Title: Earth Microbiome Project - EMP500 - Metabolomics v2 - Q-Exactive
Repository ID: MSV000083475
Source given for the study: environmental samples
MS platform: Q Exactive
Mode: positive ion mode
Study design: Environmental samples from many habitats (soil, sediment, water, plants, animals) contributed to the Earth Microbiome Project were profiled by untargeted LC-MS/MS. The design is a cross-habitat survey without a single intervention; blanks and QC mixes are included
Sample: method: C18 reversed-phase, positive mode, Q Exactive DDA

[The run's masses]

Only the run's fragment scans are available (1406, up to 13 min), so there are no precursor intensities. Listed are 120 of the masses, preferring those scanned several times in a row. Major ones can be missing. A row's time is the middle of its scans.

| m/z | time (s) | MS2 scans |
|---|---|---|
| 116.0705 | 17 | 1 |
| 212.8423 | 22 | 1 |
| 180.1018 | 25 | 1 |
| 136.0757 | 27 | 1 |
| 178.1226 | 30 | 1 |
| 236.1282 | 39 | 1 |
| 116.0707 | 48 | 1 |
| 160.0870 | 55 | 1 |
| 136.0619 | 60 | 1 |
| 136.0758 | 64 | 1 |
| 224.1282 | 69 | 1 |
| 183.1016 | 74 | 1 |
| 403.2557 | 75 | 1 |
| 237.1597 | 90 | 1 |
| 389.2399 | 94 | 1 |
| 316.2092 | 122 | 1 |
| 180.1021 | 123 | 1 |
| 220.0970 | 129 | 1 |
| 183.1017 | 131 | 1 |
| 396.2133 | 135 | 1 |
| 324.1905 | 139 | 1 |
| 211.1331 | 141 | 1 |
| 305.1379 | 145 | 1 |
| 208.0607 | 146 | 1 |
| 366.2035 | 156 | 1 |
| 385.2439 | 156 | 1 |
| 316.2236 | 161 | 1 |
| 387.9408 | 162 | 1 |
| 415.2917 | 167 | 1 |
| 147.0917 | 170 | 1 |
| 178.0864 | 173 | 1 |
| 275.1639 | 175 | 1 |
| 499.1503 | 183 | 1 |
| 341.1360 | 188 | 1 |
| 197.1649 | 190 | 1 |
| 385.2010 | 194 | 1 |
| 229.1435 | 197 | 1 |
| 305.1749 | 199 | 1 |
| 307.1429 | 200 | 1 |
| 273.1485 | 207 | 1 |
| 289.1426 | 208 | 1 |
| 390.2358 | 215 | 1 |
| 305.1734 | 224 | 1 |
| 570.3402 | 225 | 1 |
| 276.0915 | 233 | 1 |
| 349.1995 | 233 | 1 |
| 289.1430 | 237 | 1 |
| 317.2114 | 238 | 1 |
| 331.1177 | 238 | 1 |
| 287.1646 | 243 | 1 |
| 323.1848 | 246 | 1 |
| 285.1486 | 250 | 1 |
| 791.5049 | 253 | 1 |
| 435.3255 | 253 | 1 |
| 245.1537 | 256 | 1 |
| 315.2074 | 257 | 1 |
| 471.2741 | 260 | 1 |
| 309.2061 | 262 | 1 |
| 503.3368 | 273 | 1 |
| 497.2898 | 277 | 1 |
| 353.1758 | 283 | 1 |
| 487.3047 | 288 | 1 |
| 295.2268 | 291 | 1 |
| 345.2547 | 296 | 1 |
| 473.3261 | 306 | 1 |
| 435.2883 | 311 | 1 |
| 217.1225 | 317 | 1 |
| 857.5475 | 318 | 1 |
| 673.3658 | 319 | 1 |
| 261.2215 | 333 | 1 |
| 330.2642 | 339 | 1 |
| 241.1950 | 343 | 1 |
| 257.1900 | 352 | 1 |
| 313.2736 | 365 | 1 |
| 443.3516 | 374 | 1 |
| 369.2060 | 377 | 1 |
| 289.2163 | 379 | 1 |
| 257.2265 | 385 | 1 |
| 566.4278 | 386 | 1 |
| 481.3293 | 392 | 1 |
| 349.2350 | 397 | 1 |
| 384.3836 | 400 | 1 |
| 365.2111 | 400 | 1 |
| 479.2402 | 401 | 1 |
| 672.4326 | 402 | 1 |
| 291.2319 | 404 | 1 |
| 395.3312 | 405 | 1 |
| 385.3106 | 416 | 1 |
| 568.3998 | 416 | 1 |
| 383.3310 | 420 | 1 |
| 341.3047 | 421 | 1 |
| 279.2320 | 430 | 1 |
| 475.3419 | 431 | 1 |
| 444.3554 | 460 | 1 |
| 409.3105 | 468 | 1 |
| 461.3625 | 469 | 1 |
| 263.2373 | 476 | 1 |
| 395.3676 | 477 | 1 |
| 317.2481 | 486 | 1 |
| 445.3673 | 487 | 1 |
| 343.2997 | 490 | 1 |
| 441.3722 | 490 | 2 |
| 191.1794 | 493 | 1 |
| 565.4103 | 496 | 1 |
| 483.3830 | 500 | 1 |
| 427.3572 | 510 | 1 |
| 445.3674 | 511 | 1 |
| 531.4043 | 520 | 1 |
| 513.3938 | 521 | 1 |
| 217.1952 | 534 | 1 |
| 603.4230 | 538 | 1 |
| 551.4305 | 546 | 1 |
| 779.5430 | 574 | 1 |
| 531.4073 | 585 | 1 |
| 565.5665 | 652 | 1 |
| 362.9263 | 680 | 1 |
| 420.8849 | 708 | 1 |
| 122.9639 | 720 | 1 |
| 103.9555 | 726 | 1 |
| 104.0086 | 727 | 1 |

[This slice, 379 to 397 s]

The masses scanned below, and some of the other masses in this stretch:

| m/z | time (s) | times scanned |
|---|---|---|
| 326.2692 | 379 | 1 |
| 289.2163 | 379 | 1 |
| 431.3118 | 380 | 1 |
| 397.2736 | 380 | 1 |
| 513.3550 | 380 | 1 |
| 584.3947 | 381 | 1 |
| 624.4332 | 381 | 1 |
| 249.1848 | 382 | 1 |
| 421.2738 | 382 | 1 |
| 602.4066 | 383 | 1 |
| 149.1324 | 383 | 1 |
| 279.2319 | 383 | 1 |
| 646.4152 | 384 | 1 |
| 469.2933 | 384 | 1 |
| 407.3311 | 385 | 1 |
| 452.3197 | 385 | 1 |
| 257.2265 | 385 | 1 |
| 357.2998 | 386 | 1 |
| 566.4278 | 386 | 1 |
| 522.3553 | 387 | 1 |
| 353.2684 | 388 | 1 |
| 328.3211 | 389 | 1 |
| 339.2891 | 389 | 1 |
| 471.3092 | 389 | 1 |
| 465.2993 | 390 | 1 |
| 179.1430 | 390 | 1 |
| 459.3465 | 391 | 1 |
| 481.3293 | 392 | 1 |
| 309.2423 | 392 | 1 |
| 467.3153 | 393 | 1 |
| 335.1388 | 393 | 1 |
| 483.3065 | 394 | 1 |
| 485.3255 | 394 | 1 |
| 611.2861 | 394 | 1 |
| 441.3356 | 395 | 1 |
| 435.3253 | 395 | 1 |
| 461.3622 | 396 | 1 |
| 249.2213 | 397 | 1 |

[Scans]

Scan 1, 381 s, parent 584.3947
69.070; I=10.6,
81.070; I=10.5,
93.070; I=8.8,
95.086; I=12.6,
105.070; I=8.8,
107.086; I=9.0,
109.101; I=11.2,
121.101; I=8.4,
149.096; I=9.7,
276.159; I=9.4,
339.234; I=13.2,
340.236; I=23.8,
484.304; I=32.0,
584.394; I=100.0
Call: Best ion formula, uncertain: C35H54NO6+.
Annotated peaks: m/z 69.070 C5H9+; m/z 81.070 C6H9+; m/z 93.070 C7H9+; m/z 95.086 C7H11+; m/z 105.070 C8H9+; m/z 107.086 C8H11+; m/z 109.101 C8H13+; m/z 149.096 C10H13O+; m/z 276.159 C16H22NO3+; m/z 584.394 precursor

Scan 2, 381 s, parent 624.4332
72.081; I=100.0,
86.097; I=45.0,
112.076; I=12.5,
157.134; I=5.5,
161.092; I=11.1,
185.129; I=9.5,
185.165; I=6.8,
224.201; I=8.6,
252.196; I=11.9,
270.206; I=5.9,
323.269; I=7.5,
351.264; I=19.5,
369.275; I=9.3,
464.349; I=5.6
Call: Ion C32H58N5O7+, likely [M+H]+ of C32H57N5O7; structure open. Likely class: Peptidomimetics. This scan alone may not settle the call.
Possible structures for C32H57N5O7 [M+H]+ (probability): Chrysogeamide B, CCCCCCC(C)C1CC(=O)NCC(=O)NC(C(C)C)C(=O)NC(CC(C)C)C(=O)NC(C)C(=O)NC(C(C)C)C(=O)O1 (20%); CCCCCCCCC1CC(=O)NCC(=O)NC(C(C)C)C(=O)NC(CC(C)C)C(=O)NC(C)C(=O)NC(C(C)C)C(=O)O1 (in silico) (8%); not listed (72%)
Annotated peaks: m/z 72.081 C4H10N+; m/z 86.097 C5H12N+; m/z 112.076 C6H10NO+; m/z 157.134 C8H17N2O+; m/z 161.092 C6H13N2O3+; m/z 185.129 C9H17N2O2+; m/z 185.165 C10H21N2O+; m/z 224.201 C14H26NO+; m/z 252.196 C15H26NO2+; m/z 270.206 C15H28NO3+; m/z 323.269 C19H35N2O2+; m/z 351.264 C20H35N2O3+; m/z 369.275 C20H37N2O4+; m/z 464.349 C26H46N3O4+ (C6H12N2O3 lost)

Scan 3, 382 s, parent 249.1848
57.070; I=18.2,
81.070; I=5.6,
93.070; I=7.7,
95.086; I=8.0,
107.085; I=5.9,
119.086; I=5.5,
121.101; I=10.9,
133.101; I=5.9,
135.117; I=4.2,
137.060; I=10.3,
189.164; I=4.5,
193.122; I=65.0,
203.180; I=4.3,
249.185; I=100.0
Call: [M+H]+ of C16H24O2; best candidate, uncertain: 3',5'-Bis(tert-butyl)-4'-hydroxyacetophenone, CC(=O)c1cc(C(C)(C)C)c(O)c(C(C)(C)C)c1.
Possible structures for C16H24O2 [M+H]+ (probability): 3',5'-Bis(tert-butyl)-4'-hydroxyacetophenone, CC(=O)c1cc(C(C)(C)C)c(O)c(C(C)(C)C)c1 (55%); not listed (45%)
Annotated peaks: m/z 57.070 C4H9+ (C12H16O2 lost); m/z 81.070 C6H9+ (C10H16O2 lost); m/z 93.070 C7H9+ (C9H16O2 lost); m/z 95.086 C7H11+ (C9H14O2 lost); m/z 107.085 C8H11+ (C8H14O2 lost); m/z 119.086 C9H11+ (C7H14O2 lost); m/z 137.060 C8H9O2+ (C8H16 lost); m/z 189.164 C14H21+ (C2H4O2 lost); m/z 193.122 C12H17O2+ (C4H8 lost); m/z 203.180 C15H23+ (CH2O2 lost); m/z 249.185 precursor

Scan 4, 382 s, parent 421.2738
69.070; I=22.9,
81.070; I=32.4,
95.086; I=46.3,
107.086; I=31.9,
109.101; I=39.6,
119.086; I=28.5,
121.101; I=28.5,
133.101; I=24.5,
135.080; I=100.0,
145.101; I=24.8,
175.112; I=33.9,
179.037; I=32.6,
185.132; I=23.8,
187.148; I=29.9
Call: Ion formula C28H37O3+; adduct and structure open.
Annotated peaks: m/z 69.070 C5H9+; m/z 81.070 C6H9+; m/z 95.086 C7H11+; m/z 107.086 C8H11+; m/z 109.101 C8H13+; m/z 119.086 C9H11+; m/z 135.080 C9H11O+; m/z 175.112 C12H15O+; m/z 185.132 C14H17+; m/z 187.148 C14H19+

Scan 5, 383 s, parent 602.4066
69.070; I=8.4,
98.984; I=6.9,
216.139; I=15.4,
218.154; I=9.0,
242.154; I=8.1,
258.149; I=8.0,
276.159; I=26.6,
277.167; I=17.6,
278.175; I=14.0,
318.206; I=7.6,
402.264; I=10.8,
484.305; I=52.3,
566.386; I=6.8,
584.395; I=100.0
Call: Mass differences fit H2O to 584.395. Fragments with one fitting formula: 69.070 C5H9+. Candidate ion formulas, none certain: C30H61NNaO7S+, score 0.26. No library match.

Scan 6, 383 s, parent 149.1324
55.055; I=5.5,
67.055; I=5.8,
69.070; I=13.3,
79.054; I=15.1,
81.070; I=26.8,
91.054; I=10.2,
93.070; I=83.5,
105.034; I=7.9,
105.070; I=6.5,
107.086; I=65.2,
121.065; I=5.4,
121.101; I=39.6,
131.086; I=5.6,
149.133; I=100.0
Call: Ion formula C11H17+; adduct and structure open.
Annotated peaks: m/z 55.055 C4H7+ (C7H10 lost); m/z 67.055 C5H7+ (C6H10 lost); m/z 69.070 C5H9+ (C6H8 lost); m/z 79.054 C6H7+ (C5H10 lost); m/z 81.070 C6H9+ (C5H8 lost); m/z 91.054 C7H7+ (C4H10 lost); m/z 93.070 C7H9+ (C4H8 lost); m/z 105.070 C8H9+ (C3H8 lost); m/z 107.086 C8H11+ (C3H6 lost); m/z 149.133 precursor

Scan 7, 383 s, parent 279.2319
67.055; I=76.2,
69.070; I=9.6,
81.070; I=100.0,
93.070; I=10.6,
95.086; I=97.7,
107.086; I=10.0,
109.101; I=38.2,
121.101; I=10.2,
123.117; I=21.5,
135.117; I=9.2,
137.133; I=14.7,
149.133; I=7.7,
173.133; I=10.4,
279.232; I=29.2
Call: Ion formula C18H31O2+; adduct and structure open.
Annotated peaks: m/z 67.055 C5H7+; m/z 69.070 C5H9+; m/z 81.070 C6H9+ (C12H22O2 lost); m/z 93.070 C7H9+ (C11H22O2 lost); m/z 95.086 C7H11+ (C11H20O2 lost); m/z 107.086 C8H11+ (C10H20O2 lost); m/z 109.101 C8H13+ (C10H18O2 lost); m/z 137.133 C10H17+ (C8H14O2 lost); m/z 149.133 C11H17+ (C7H14O2 lost); m/z 279.232 precursor

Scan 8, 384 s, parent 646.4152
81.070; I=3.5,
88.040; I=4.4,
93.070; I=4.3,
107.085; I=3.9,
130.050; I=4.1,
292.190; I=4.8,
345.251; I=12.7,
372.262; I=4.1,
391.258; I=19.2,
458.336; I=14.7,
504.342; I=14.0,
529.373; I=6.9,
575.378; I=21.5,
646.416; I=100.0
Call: Elutes with scan 2, and the two masses fit one molecule, C32H57N5O7, as [M+H]+ there and [M+Na]+ here. The ion is then C32H57N5NaO7+.
Possible structures for C32H57N5O7 [M+Na]+ (probability): emericellamide E, CCCCCCCCCC1OC(=O)C(C)NC(=O)C(C)NC(=O)C(CC(C)C)NC(=O)C(C(C)C)NC(=O)CNC(=O)C1C (13%); not listed (87%)
Annotated peaks: m/z 81.070 C6H9+; m/z 88.040 C3H6NO2+; m/z 93.070 C7H9+; m/z 107.085 C8H11+; m/z 130.050 C5H8NO3+; m/z 292.190 C15H24N4O2+•; m/z 345.251 C19H34N2NaO2+; m/z 458.336 C25H45N3NaO3+ (C7H12N2O4 lost); m/z 575.378 C29H52N4NaO6+ (C3H5NO lost); m/z 646.416 precursor

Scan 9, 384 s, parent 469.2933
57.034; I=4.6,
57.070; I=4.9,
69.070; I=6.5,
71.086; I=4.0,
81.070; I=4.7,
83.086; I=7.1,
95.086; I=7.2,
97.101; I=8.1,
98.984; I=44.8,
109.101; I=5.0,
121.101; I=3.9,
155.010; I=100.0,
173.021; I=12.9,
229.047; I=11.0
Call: [M+H]+ of LPG O-16:1, C22H45O8P.
Annotated peaks: m/z 57.034 C3H5O+; m/z 57.070 C4H9+; m/z 69.070 C5H9+; m/z 71.086 C5H11+; m/z 81.070 C6H9+; m/z 83.086 C6H11+; m/z 95.086 C7H11+; m/z 97.101 C7H13+; m/z 98.984 H4O4P+; m/z 109.101 C8H13+; m/z 155.010 C3H8O5P+; m/z 173.021 C3H10O6P+; m/z 229.047 C6H14O7P+

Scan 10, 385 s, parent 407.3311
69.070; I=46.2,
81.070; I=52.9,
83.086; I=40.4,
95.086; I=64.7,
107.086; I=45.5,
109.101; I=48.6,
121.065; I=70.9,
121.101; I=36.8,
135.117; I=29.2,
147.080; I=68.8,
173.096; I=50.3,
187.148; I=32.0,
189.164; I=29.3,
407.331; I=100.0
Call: Best ion formula, uncertain: C29H43O+. Likely class: Steroids and steroid derivatives.
Annotated peaks: m/z 69.070 C5H9+; m/z 81.070 C6H9+; m/z 83.086 C6H11+; m/z 95.086 C7H11+; m/z 107.086 C8H11+; m/z 109.101 C8H13+; m/z 121.065 C8H9O+; m/z 147.080 C10H11O+; m/z 173.096 C12H13O+; m/z 187.148 C14H19+; m/z 189.164 C14H21+; m/z 407.331 precursor

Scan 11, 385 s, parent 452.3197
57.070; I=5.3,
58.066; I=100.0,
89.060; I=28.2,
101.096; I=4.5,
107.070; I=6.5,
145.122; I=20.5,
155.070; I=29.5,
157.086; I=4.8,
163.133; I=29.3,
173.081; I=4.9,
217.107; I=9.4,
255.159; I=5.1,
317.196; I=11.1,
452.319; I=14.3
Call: Ion formula C22H46NO8+; adduct and structure open.
Annotated peaks: m/z 57.070 C4H9+; m/z 89.060 C4H9O2+; m/z 101.096 C6H13O+; m/z 107.070 C4H11O3+; m/z 145.122 C8H17O2+; m/z 155.070 C8H11O3+; m/z 157.086 C8H13O3+; m/z 163.133 C8H19O3+; m/z 173.081 C8H13O4+; m/z 217.107 C10H17O5+; m/z 452.319 precursor

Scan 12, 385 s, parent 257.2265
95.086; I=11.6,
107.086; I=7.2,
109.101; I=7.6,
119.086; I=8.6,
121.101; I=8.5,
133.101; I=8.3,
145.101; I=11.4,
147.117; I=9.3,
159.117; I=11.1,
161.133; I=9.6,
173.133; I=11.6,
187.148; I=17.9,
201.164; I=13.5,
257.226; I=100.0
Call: Ion formula C19H29+; adduct and structure open.
Annotated peaks: m/z 95.086 C7H11+ (C12H18 lost); m/z 107.086 C8H11+ (C11H18 lost); m/z 109.101 C8H13+ (C11H16 lost); m/z 119.086 C9H11+ (C10H18 lost); m/z 187.148 C14H19+ (C5H10 lost); m/z 201.164 C15H21+ (C4H8 lost); m/z 257.226 precursor

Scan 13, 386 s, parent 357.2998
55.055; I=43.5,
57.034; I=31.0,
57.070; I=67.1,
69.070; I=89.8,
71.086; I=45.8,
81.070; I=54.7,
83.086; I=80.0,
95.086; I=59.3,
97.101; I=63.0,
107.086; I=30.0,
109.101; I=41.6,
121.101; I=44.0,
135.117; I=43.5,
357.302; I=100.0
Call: [M+H]+ of MG 18:1, C21H40O4.
Annotated peaks: m/z 55.055 C4H7+; m/z 57.034 C3H5O+; m/z 57.070 C4H9+; m/z 69.070 C5H9+; m/z 71.086 C5H11+; m/z 81.070 C6H9+; m/z 83.086 C6H11+; m/z 95.086 C7H11+; m/z 97.101 C7H13+; m/z 107.086 C8H11+; m/z 109.101 C8H13+; m/z 357.302 precursor

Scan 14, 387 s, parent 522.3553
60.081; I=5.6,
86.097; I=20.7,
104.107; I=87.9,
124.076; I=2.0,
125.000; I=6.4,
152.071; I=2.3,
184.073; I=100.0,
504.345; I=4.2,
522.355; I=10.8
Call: LPC 18:1, C26H52NO7P, [M+H]+; lysophosphatidylcholine by its class-specific fragments. The chain is known only by its carbons and double bonds.
Annotated peaks: m/z 60.081 C3H10N+; m/z 86.097 C5H12N+; m/z 104.107 C5H14NO+; m/z 125.000 C2H6O4P+; m/z 184.073 C5H15NO4P+; m/z 504.345 C26H51NO6P+ (H2O lost); m/z 522.355 precursor

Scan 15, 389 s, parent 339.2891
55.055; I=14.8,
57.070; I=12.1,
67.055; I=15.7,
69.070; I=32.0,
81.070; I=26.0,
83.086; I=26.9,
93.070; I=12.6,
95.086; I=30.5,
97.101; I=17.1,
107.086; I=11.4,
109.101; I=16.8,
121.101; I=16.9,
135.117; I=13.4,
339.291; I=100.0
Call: Appears at about the same time as scan 13, and the two masses fit one molecule, C21H40O4, as [M+H]+ there and [M+H-H2O]+ here. So this ion is probably C21H39O3+.
Annotated peaks: m/z 55.055 C4H7+; m/z 57.070 C4H9+; m/z 67.055 C5H7+; m/z 69.070 C5H9+; m/z 81.070 C6H9+; m/z 83.086 C6H11+; m/z 93.070 C7H9+; m/z 95.086 C7H11+; m/z 97.101 C7H13+; m/z 107.086 C8H11+; m/z 109.101 C8H13+; m/z 339.291 precursor

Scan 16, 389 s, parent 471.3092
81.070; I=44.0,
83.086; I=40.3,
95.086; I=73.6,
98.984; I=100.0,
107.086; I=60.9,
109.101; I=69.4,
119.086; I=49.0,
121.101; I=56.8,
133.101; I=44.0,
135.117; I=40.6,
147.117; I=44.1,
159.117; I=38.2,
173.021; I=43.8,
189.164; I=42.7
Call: A weak lead: LPG O-16:0, C22H47O8P, [M+H]+. This scan alone may not settle the call.
Annotated peaks: m/z 81.070 C6H9+; m/z 83.086 C6H11+; m/z 95.086 C7H11+; m/z 98.984 H4O4P+; m/z 107.086 C8H11+; m/z 109.101 C8H13+; m/z 119.086 C9H11+; m/z 173.021 C3H10O6P+; m/z 189.164 C14H21+

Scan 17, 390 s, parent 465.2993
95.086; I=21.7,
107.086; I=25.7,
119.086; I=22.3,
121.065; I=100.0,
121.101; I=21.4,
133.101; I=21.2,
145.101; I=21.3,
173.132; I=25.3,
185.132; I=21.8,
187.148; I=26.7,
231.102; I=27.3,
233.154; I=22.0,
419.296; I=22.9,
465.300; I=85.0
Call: The ion is best explained as C30H41O4+.
Annotated peaks: m/z 95.086 C7H11+; m/z 107.086 C8H11+; m/z 119.086 C9H11+; m/z 121.065 C8H9O+; m/z 185.132 C14H17+; m/z 187.148 C14H19+; m/z 231.102 C14H15O3+; m/z 233.154 C15H21O2+; m/z 419.296 C29H39O2+ (CH2O2 lost); m/z 465.300 precursor

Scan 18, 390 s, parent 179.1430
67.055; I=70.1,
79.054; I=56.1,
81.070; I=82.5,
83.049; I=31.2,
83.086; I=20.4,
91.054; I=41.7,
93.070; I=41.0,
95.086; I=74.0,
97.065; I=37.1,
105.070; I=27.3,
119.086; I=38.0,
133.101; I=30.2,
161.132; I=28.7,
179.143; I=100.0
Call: Ion formula C12H19O+; adduct and structure open.
Annotated peaks: m/z 67.055 C5H7+ (C7H12O lost); m/z 79.054 C6H7+ (C6H12O lost); m/z 81.070 C6H9+ (C6H10O lost); m/z 83.049 C5H7O+ (C7H12 lost); m/z 83.086 C6H11+ (C6H8O lost); m/z 91.054 C7H7+ (C5H12O lost); m/z 93.070 C7H9+ (C5H10O lost); m/z 95.086 C7H11+ (C5H8O lost); m/z 97.065 C6H9O+ (C6H10 lost); m/z 105.070 C8H9+ (C4H10O lost); m/z 119.086 C9H11+ (C3H8O lost); m/z 179.143 precursor

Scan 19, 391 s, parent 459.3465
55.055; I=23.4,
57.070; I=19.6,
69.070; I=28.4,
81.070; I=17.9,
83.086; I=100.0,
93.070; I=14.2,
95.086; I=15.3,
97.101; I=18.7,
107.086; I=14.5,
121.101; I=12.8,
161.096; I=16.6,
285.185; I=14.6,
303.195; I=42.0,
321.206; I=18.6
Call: Ion formula C29H47O4+; adduct and structure open.
Annotated peaks: m/z 55.055 C4H7+; m/z 57.070 C4H9+; m/z 69.070 C5H9+; m/z 81.070 C6H9+; m/z 83.086 C6H11+; m/z 93.070 C7H9+; m/z 95.086 C7H11+; m/z 97.101 C7H13+; m/z 107.086 C8H11+; m/z 161.096 C11H13O+; m/z 285.185 C19H25O2+ (C10H22O2 lost); m/z 303.195 C19H27O3+ (C10H20O lost); m/z 321.206 C19H29O4+ (C10H18 lost)

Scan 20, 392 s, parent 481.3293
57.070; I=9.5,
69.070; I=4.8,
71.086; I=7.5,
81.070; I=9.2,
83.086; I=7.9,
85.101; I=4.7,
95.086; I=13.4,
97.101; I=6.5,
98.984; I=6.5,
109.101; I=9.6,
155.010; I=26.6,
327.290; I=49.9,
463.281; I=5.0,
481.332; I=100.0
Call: Ion formula C29H46NaO4+; adduct and structure open. Likely class: Steroids and steroid derivatives. This ion alone may not settle the call.
Annotated peaks: m/z 57.070 C4H9+; m/z 69.070 C5H9+; m/z 71.086 C5H11+; m/z 81.070 C6H9+; m/z 83.086 C6H11+; m/z 85.101 C6H13+; m/z 95.086 C7H11+; m/z 97.101 C7H13+; m/z 109.101 C8H13+; m/z 327.290 C20H39O3+ (C9H7NaO lost); m/z 481.332 precursor

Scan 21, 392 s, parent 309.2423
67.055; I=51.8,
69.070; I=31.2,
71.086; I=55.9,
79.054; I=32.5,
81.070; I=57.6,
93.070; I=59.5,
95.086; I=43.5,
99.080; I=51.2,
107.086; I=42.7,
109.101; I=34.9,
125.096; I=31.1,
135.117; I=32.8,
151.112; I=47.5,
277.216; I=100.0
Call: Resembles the [M+H]+ spectrum of FA 18:3;O (m/z 295.2268); the precursor differs by +CH2. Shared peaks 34, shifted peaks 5. Formula C19H32O3, [M+H]+. Probably one more CH2 (methylated form or homolog); the site is not known. The link is tentative.
Annotated peaks: m/z 67.055 C5H7+; m/z 69.070 C5H9+; m/z 71.086 C5H11+; m/z 79.054 C6H7+; m/z 81.070 C6H9+; m/z 93.070 C7H9+; m/z 95.086 C7H11+; m/z 99.080 C6H11O+; m/z 107.086 C8H11+; m/z 109.101 C8H13+; m/z 125.096 C8H13O+ (C11H20O2 lost); m/z 151.112 C10H15O+ (C9H18O2 lost); m/z 277.216 C18H29O2+ (CH4O lost)

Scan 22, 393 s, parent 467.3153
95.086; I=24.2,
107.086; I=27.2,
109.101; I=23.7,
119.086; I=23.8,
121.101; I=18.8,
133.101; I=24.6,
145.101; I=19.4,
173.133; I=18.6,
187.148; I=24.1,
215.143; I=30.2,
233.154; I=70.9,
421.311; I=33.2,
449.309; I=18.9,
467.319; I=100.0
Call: Mass differences fit CH2O2 to 421.311. Fragments with one fitting formula: 119.086 C9H11+, 109.101 C8H13+, 107.086 C8H11+, 95.086 C7H11+. Formula: undetermined. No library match.

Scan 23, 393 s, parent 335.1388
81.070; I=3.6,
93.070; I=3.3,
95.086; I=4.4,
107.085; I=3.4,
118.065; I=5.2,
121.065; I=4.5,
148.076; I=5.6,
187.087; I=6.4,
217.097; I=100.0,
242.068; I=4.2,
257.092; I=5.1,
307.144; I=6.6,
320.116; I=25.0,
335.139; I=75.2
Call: Ion C20H19N2O3+, likely [M+H]+ of C20H18N2O3; structure open.
Annotated peaks: m/z 95.086 C7H11+; m/z 118.065 C8H8N+; m/z 121.065 C8H9O+; m/z 148.076 C9H10NO+ (C11H9NO2 lost); m/z 187.087 C11H11N2O+ (C9H8O2 lost); m/z 217.097 C12H13N2O2+ (C8H6O lost); m/z 257.092 C14H13N2O3+ (C6H6 lost); m/z 307.144 C19H19N2O2+ (CO lost); m/z 320.116 C19H16N2O3+•; m/z 335.139 precursor

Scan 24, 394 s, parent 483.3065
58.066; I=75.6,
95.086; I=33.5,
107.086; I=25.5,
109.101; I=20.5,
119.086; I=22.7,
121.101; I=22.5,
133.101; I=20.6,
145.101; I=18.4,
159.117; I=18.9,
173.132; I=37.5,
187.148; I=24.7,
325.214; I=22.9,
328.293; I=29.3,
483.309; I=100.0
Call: Candidate ion formulas, none certain: C25H43N2O7+, score 0.74. Top candidate: [M+H]+ of C25H42N2O7. If C25H43N2O7+: fragment formulas: 187.148 C14H19+, 119.086 C9H11+, 109.101 C8H13+, 107.086 C8H11+, 95.086 C7H11+, 58.066 C3H8N+. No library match.

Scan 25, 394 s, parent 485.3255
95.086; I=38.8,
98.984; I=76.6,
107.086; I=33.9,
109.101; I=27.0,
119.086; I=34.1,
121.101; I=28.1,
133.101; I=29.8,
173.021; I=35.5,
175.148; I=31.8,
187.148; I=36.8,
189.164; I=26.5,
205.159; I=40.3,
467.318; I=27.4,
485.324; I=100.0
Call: Ion formula C30H45O5+; adduct and structure open. This ion alone may not settle the call.
Annotated peaks: m/z 95.086 C7H11+; m/z 107.086 C8H11+; m/z 109.101 C8H13+; m/z 119.086 C9H11+; m/z 175.148 C13H19+; m/z 187.148 C14H19+; m/z 189.164 C14H21+; m/z 205.159 C14H21O+; m/z 485.324 precursor

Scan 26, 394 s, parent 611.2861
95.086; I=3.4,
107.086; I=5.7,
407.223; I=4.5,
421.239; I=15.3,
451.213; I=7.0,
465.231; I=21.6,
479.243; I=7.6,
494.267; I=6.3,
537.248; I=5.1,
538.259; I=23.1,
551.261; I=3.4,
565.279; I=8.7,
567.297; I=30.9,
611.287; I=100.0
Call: Ion C35H39N4O6+, likely [M+H]+ of C35H38N4O6; structure open.
Possible structures for C35H38N4O6 [M+H]+ (probability): CCC1=C(C)C2=NC1=CC1=NC(=C(CC(=O)OC)C3=NC(=CC4=NC(=C2)C(CC)=C4C)C(C)C3CCC(=O)O)C(C(=O)O)=C1C (in silico) (6%); CCC1c2cc3[nH]c4c(c3C)C(=O)C(C(=O)O)c4c3nc(cc4[nH]c(cc(n2)C1C)c(C(C)=O)c4C)C(C)C3CCC(=O)OC (6%); not listed (88%)
Annotated peaks: m/z 95.086 C7H11+; m/z 107.086 C8H11+; m/z 421.239 C28H29N4+ (C7H10O6 lost); m/z 465.231 C31H31NO3+•; m/z 537.248 C32H33N4O4+ (C3H6O2 lost); m/z 538.259 C34H36NO5+ (CH3N3O lost); m/z 567.297 C34H39N4O4+ (CO2 lost); m/z 611.287 precursor

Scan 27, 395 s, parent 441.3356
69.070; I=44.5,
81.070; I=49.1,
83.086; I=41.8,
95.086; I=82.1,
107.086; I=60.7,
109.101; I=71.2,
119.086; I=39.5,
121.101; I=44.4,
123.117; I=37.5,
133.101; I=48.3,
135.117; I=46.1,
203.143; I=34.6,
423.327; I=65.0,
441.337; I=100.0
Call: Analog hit: Oleanolic acid | CC1(C)CCC2(C(=O)O)CCC3(C)C(=CCC4C5(C)CCC(O)C(C)(C)C5CCC43C)C2C1 | [M+H]+ | delta -16.0313 | -CH4. (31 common, 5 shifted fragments) Ion C29H45O3+, neutral C29H44O3. The scaffold is a hypothesis.
Annotated peaks: m/z 69.070 C5H9+; m/z 81.070 C6H9+; m/z 83.086 C6H11+; m/z 95.086 C7H11+; m/z 107.086 C8H11+; m/z 109.101 C8H13+; m/z 119.086 C9H11+; m/z 441.337 precursor

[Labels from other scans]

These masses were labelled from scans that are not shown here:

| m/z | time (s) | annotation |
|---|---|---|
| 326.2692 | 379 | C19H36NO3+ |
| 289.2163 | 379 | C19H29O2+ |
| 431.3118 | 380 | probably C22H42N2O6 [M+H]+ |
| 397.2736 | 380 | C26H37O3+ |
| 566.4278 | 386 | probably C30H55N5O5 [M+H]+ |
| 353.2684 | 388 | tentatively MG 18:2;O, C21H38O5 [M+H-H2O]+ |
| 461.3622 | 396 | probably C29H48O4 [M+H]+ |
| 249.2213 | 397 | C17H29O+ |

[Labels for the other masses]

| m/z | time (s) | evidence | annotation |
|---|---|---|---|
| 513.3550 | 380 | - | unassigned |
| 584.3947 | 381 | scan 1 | tentatively C35H54NO6+ |
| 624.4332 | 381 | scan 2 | probably C32H57N5O7 [M+H]+ |
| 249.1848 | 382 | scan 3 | tentatively 3',5'-Bis(tert-butyl)-4'-hydroxyacetophenone, C16H24O2 [M+H]+, usually a lab contaminant |
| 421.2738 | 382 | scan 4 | C28H37O3+ |
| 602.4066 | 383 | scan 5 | unassigned |
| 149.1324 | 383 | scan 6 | C11H17+ |
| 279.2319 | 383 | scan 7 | C18H31O2+ |
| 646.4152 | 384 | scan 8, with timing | probably [M+Na]+ of the molecule that gives 624.4332 (C32H57N5O7) |
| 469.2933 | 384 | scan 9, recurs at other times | LPG O-16:1, C22H45O8P [M+H]+ (perhaps background, or a peak's tail) |
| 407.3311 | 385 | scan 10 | tentatively C29H43O+ |
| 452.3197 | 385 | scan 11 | C22H46NO8+ |
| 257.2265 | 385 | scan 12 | C19H29+ |
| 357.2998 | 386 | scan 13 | MG 18:1, C21H40O4 [M+H]+ |
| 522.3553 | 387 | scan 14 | LPC 18:1, C26H52NO7P [M+H]+ |
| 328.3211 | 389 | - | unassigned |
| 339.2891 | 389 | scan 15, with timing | probably [M+H-H2O]+ of the molecule that gives 357.2998 (MG 18:1) |
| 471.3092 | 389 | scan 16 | tentatively LPG O-16:0, C22H47O8P [M+H]+ |
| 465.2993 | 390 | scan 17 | C30H41O4+ |
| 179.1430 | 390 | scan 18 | C12H19O+ |
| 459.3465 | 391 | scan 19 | C29H47O4+ |
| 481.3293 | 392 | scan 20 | probably C29H46NaO4+ |
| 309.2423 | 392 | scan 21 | probably C19H32O3 [M+H]+ |
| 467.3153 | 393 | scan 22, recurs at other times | unassigned (perhaps background, or a peak's tail) |
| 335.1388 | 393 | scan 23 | probably C20H18N2O3 [M+H]+ |
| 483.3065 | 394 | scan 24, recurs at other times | unassigned (perhaps background, or a peak's tail) |
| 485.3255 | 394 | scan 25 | probably C30H45O5+ |
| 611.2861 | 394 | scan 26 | probably C35H38N4O6 [M+H]+ |
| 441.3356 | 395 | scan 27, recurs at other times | probably C29H44O3 [M+H]+ (perhaps background, or a peak's tail) |
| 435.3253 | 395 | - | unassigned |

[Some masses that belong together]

- At 381 s, 2 masses probably come from one molecule, C32H57N5O7: 624.4332 [M+H]+ and 646.4152 [M+Na]+.
- At 386 s, 2 masses probably come from one molecule, MG 18:1 (C21H40O4): 357.2998 [M+H]+ and 339.2891 [M+H-H2O]+.